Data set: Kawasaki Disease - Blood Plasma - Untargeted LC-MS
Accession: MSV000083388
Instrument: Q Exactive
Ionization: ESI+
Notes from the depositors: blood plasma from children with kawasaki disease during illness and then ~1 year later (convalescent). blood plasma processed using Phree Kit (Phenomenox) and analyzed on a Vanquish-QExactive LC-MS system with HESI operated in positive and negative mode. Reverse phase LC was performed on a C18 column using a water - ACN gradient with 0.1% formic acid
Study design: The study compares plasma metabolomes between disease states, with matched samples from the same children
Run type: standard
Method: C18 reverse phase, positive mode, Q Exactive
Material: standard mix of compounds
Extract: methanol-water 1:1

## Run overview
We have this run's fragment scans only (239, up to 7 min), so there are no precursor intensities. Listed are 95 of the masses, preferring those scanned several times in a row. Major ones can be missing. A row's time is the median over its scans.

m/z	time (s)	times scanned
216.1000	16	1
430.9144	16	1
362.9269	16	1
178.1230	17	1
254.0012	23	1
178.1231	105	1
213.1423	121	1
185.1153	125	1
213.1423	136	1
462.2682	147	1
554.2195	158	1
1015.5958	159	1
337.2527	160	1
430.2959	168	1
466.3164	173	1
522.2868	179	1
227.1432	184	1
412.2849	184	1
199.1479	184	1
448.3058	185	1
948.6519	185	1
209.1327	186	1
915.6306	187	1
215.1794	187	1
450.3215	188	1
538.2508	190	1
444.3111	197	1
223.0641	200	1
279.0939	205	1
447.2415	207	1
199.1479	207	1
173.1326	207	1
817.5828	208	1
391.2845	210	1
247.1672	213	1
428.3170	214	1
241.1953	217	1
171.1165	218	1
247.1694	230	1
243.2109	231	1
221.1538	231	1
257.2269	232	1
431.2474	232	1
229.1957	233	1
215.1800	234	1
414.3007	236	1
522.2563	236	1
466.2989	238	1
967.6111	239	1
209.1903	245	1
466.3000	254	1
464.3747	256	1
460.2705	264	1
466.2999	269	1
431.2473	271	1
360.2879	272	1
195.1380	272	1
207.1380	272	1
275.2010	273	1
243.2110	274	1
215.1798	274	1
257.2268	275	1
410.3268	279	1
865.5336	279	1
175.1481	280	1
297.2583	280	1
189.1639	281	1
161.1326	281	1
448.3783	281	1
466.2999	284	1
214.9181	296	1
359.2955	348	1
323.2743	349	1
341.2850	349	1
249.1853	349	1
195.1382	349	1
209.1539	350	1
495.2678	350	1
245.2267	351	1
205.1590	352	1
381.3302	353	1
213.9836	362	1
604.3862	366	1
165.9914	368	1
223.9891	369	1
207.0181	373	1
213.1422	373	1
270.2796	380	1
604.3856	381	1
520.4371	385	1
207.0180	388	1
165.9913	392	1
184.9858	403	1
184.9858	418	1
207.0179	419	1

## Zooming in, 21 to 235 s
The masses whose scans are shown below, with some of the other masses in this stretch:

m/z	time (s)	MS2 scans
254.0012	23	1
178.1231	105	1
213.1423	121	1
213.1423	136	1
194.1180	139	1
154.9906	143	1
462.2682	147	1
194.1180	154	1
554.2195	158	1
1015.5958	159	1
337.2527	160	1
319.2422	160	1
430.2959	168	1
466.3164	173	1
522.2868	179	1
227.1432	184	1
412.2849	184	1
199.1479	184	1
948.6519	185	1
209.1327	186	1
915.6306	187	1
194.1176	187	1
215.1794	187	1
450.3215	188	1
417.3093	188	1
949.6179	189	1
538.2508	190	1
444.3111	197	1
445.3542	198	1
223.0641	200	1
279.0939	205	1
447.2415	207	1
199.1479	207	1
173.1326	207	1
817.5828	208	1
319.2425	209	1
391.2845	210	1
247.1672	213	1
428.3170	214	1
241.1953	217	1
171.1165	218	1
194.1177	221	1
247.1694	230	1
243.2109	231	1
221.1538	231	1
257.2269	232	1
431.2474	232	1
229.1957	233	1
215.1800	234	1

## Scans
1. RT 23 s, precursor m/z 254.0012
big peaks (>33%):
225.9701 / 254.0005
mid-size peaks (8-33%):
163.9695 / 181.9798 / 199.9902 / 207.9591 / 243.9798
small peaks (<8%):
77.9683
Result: Likely inorganic or metal-containing ion. (p = 0.80)

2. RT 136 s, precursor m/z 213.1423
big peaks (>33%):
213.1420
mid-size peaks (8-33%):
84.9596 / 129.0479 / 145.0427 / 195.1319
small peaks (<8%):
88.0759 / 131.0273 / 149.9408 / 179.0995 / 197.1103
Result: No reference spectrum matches. Formula: undetermined. Precursor loses H2O to 195.1319.

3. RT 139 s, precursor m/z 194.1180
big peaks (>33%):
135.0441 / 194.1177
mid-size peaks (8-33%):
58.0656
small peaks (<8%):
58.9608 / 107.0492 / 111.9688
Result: Assigned ions: 135.0441 C8H7O2+, 107.0492 C7H7O+, 58.0656 C3H8N+. Tentatively (4-carboxyphenyl)methyl-trimethylazanium, C[N+](C)(C)Cc1ccc(C(=O)O)cc1 (C11H16NO2, [M]+). (p = 0.58).
Possible structures for C11H16NO2 [M]+ (probability): (4-carboxyphenyl)methyl-trimethylazanium, C[N+](C)(C)Cc1ccc(C(=O)O)cc1 (0.58); (3-carboxyphenyl)methyl-trimethylazanium, C[N+](C)(C)Cc1cccc(C(=O)O)c1 (0.06); none of these (0.36)

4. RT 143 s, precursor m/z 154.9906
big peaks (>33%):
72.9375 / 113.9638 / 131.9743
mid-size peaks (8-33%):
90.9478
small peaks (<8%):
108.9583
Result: Likely inorganic or metal-containing ion. (p = 0.80)

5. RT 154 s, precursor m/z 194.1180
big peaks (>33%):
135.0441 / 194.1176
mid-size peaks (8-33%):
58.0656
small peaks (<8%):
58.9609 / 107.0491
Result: Tentatively (4-carboxyphenyl)methyl-trimethylazanium, C[N+](C)(C)Cc1ccc(C(=O)O)cc1 (C11H16NO2, [M]+). (p = 0.58).
Possible structures for C11H16NO2 [M]+ (probability): (4-carboxyphenyl)methyl-trimethylazanium, C[N+](C)(C)Cc1ccc(C(=O)O)cc1 (0.58); (3-carboxyphenyl)methyl-trimethylazanium, C[N+](C)(C)Cc1cccc(C(=O)O)c1 (0.06); none of these (0.36)

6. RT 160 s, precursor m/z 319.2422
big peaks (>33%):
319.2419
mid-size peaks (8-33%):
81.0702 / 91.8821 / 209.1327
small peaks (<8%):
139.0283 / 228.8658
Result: Fragment formulas: 209.1327 C16H17+, 81.0702 C6H9+. Tentative composition C24H31+. (p = 0.64)

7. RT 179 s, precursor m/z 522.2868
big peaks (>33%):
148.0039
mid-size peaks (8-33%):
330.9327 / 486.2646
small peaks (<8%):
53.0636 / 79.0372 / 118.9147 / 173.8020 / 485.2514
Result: Ion C26H45NNaO6S+, likely [M+Na]+ of C26H45NO6S; structure open. (p = 0.95) Class: Steroids and steroid derivatives.

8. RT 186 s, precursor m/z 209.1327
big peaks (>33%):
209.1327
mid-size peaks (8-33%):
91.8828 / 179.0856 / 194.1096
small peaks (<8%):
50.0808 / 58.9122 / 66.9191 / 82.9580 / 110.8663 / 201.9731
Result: Tentative composition C16H17+.

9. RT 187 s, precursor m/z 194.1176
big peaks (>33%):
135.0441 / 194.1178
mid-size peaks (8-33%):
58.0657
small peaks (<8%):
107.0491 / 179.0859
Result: Assigned product ions: 135.0441 C8H7O2+, 58.0657 C3H8N+. Tentatively (4-carboxyphenyl)methyl-trimethylazanium, C[N+](C)(C)Cc1ccc(C(=O)O)cc1 (C11H16NO2, [M]+). (p = 0.58).
Possible structures for C11H16NO2 [M]+ (probability): (4-carboxyphenyl)methyl-trimethylazanium, C[N+](C)(C)Cc1ccc(C(=O)O)cc1 (0.58); (3-carboxyphenyl)methyl-trimethylazanium, C[N+](C)(C)Cc1cccc(C(=O)O)c1 (0.06); none of these (0.36)

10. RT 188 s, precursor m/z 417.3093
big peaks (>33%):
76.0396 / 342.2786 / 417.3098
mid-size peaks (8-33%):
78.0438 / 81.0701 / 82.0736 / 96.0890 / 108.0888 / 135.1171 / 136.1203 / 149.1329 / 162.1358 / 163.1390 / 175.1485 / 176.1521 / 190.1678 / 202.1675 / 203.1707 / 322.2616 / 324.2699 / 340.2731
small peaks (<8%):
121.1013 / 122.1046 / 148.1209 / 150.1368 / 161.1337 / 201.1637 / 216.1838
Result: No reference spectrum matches. Formula: undetermined. Small ions: 149.1329 C11H17+, 81.0701 C6H9+, 76.0396 C2H6NO2+.

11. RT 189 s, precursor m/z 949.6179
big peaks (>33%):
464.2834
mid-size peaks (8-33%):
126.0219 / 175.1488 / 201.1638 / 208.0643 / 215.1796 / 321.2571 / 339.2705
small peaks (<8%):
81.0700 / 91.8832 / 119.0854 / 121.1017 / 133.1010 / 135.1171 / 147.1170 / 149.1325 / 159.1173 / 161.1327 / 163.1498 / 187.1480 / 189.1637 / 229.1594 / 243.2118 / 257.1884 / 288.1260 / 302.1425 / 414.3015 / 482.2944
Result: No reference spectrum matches. Formula: undetermined. Small ions: 161.1327 C12H17+, 149.1325 C11H17+.

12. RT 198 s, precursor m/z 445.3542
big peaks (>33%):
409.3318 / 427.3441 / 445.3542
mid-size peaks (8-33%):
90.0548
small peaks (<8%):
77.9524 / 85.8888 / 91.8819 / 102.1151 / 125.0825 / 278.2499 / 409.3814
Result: Fragments: 427.3441 C26H43N4O+, 409.3318 C26H41N4+, 125.0825 C5H9N4+, 90.0548 C3H8NO2+. Ion C26H45N4O2+, likely [M+H]+ of C26H44N4O2; structure open. (p = 0.75). Class: Steroids and steroid derivatives.
Possible structures for C26H44N4O2 [M+H]+ (probability): CCC1C(O)C2C3CCC(C(C)CCc4nn[nH]n4)C3(C)CCC2C2(C)CCC(O)CC12 (0.20); CCC1C(O)C2C3CCC(CCCc4nc(N)n[nH]4)C3(C)CCC2C2(C)CCC(O)CC12 (0.06); CC(CCc1nc(N)n[nH]1)C1CCC2C3C(CCC12C)C1(C)CCC(O)CC1CC3(C)O (in silico) (0.03); none of these (0.71)

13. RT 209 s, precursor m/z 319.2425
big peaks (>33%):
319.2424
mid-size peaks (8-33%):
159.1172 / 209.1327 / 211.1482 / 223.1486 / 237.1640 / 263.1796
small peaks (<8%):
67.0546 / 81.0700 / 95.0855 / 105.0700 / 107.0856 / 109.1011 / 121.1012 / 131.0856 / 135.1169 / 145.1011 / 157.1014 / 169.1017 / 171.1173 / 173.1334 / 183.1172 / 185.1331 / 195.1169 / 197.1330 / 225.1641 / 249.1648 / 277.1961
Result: Tentative composition C24H31+. (p = 0.77)

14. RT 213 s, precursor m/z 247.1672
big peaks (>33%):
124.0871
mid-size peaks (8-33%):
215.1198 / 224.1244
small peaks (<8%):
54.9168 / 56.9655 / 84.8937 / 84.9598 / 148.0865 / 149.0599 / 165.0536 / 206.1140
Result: The ion at 124.0871 would be the monomer if this is a proton-bound dimer. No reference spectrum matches. Formula: undetermined. Small ions: 148.0865 C8H10N3+, 124.0871 C6H10N3+.

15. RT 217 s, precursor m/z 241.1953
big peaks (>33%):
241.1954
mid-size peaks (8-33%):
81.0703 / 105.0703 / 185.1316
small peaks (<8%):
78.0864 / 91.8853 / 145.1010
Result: Tentative composition C18H25+. (p = 0.90)

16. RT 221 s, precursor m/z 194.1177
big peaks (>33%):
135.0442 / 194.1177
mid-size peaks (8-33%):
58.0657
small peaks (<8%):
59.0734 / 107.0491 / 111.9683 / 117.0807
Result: Fragment formulas: 135.0442 C8H7O2+, 107.0491 C7H7O+, 58.0657 C3H8N+. Tentatively (4-carboxyphenyl)methyl-trimethylazanium, C[N+](C)(C)Cc1ccc(C(=O)O)cc1 (C11H16NO2, [M]+). (p = 0.58).
Possible structures for C11H16NO2 [M]+ (probability): (4-carboxyphenyl)methyl-trimethylazanium, C[N+](C)(C)Cc1ccc(C(=O)O)cc1 (0.58); (3-carboxyphenyl)methyl-trimethylazanium, C[N+](C)(C)Cc1cccc(C(=O)O)c1 (0.06); none of these (0.36)

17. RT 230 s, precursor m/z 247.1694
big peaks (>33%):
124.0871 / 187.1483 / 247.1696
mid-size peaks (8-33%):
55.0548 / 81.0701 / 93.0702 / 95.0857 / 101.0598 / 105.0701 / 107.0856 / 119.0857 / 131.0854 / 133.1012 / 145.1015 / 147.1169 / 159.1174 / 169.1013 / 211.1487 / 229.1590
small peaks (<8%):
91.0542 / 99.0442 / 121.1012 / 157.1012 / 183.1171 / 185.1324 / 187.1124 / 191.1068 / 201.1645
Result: Ion formula C16H23O2+; adduct and structure open. (p = 1.00)

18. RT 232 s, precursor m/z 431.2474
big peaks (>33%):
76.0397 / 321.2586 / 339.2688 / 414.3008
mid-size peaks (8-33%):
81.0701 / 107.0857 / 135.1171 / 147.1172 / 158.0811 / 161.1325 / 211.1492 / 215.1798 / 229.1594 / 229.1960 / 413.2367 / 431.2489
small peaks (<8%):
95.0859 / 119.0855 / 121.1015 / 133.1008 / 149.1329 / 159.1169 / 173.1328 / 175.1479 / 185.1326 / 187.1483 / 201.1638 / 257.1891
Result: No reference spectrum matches. Formula: undetermined. Precursor loses H2O to 413.2367. Small ions: 161.1325 C12H17+, 158.0811 C7H12NO3+, 107.0857 C8H11+, 81.0701 C6H9+, 76.0397 C2H6NO2+.

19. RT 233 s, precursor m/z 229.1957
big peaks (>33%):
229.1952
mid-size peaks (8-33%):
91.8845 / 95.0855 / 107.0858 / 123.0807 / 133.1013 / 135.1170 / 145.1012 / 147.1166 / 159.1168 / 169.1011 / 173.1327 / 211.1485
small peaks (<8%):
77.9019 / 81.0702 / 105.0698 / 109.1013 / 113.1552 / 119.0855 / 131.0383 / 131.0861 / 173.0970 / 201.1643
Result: Fragment formulas: 173.1327 C13H17+, 159.1168 C12H15+, 133.1013 C10H13+, 95.0855 C7H11+. Ion formula C17H25+; adduct and structure open. May be an in-source fragment. (p = 0.99)

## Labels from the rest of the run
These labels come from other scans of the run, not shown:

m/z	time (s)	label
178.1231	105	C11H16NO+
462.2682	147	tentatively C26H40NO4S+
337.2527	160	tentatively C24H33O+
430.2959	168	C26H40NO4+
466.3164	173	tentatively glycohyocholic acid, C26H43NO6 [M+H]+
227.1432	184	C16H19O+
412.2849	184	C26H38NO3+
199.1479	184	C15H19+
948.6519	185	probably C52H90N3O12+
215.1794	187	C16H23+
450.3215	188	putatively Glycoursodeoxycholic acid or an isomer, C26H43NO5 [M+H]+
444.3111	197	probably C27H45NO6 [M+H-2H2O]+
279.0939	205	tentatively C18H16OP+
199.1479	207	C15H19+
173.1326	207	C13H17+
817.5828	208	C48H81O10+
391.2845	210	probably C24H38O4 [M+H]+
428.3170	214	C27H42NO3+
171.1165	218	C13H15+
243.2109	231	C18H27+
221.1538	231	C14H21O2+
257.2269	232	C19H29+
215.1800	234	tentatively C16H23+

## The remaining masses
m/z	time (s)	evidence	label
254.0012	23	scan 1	probably an inorganic or metal-containing ion
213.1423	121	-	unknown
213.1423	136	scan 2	unknown
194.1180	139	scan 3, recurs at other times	tentatively (4-carboxyphenyl)methyl-trimethylazanium, C11H16NO2 [M]+, usually a lab contaminant (perhaps background, or a peak's tail)
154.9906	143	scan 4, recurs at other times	probably an inorganic or metal-containing ion (perhaps background, or a peak's tail)
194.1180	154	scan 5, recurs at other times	tentatively (4-carboxyphenyl)methyl-trimethylazanium, C11H16NO2 [M]+, usually a lab contaminant (perhaps background, or a peak's tail)
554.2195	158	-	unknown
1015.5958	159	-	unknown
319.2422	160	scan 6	tentatively C24H31+
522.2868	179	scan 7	probably C26H45NO6S [M+Na]+
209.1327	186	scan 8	tentatively C16H17+
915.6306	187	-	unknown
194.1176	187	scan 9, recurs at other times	tentatively (4-carboxyphenyl)methyl-trimethylazanium, C11H16NO2 [M]+, usually a lab contaminant (perhaps background, or a peak's tail)
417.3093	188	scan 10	unknown
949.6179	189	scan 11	unknown
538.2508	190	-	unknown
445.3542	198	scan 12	probably C26H44N4O2 [M+H]+
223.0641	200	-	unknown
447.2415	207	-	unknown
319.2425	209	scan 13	tentatively C24H31+
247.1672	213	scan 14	unknown
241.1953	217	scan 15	tentatively C18H25+
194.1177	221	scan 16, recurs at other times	tentatively (4-carboxyphenyl)methyl-trimethylazanium, C11H16NO2 [M]+, usually a lab contaminant (perhaps background, or a peak's tail)
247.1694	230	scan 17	C16H23O2+
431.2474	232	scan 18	unknown
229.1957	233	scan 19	C17H25+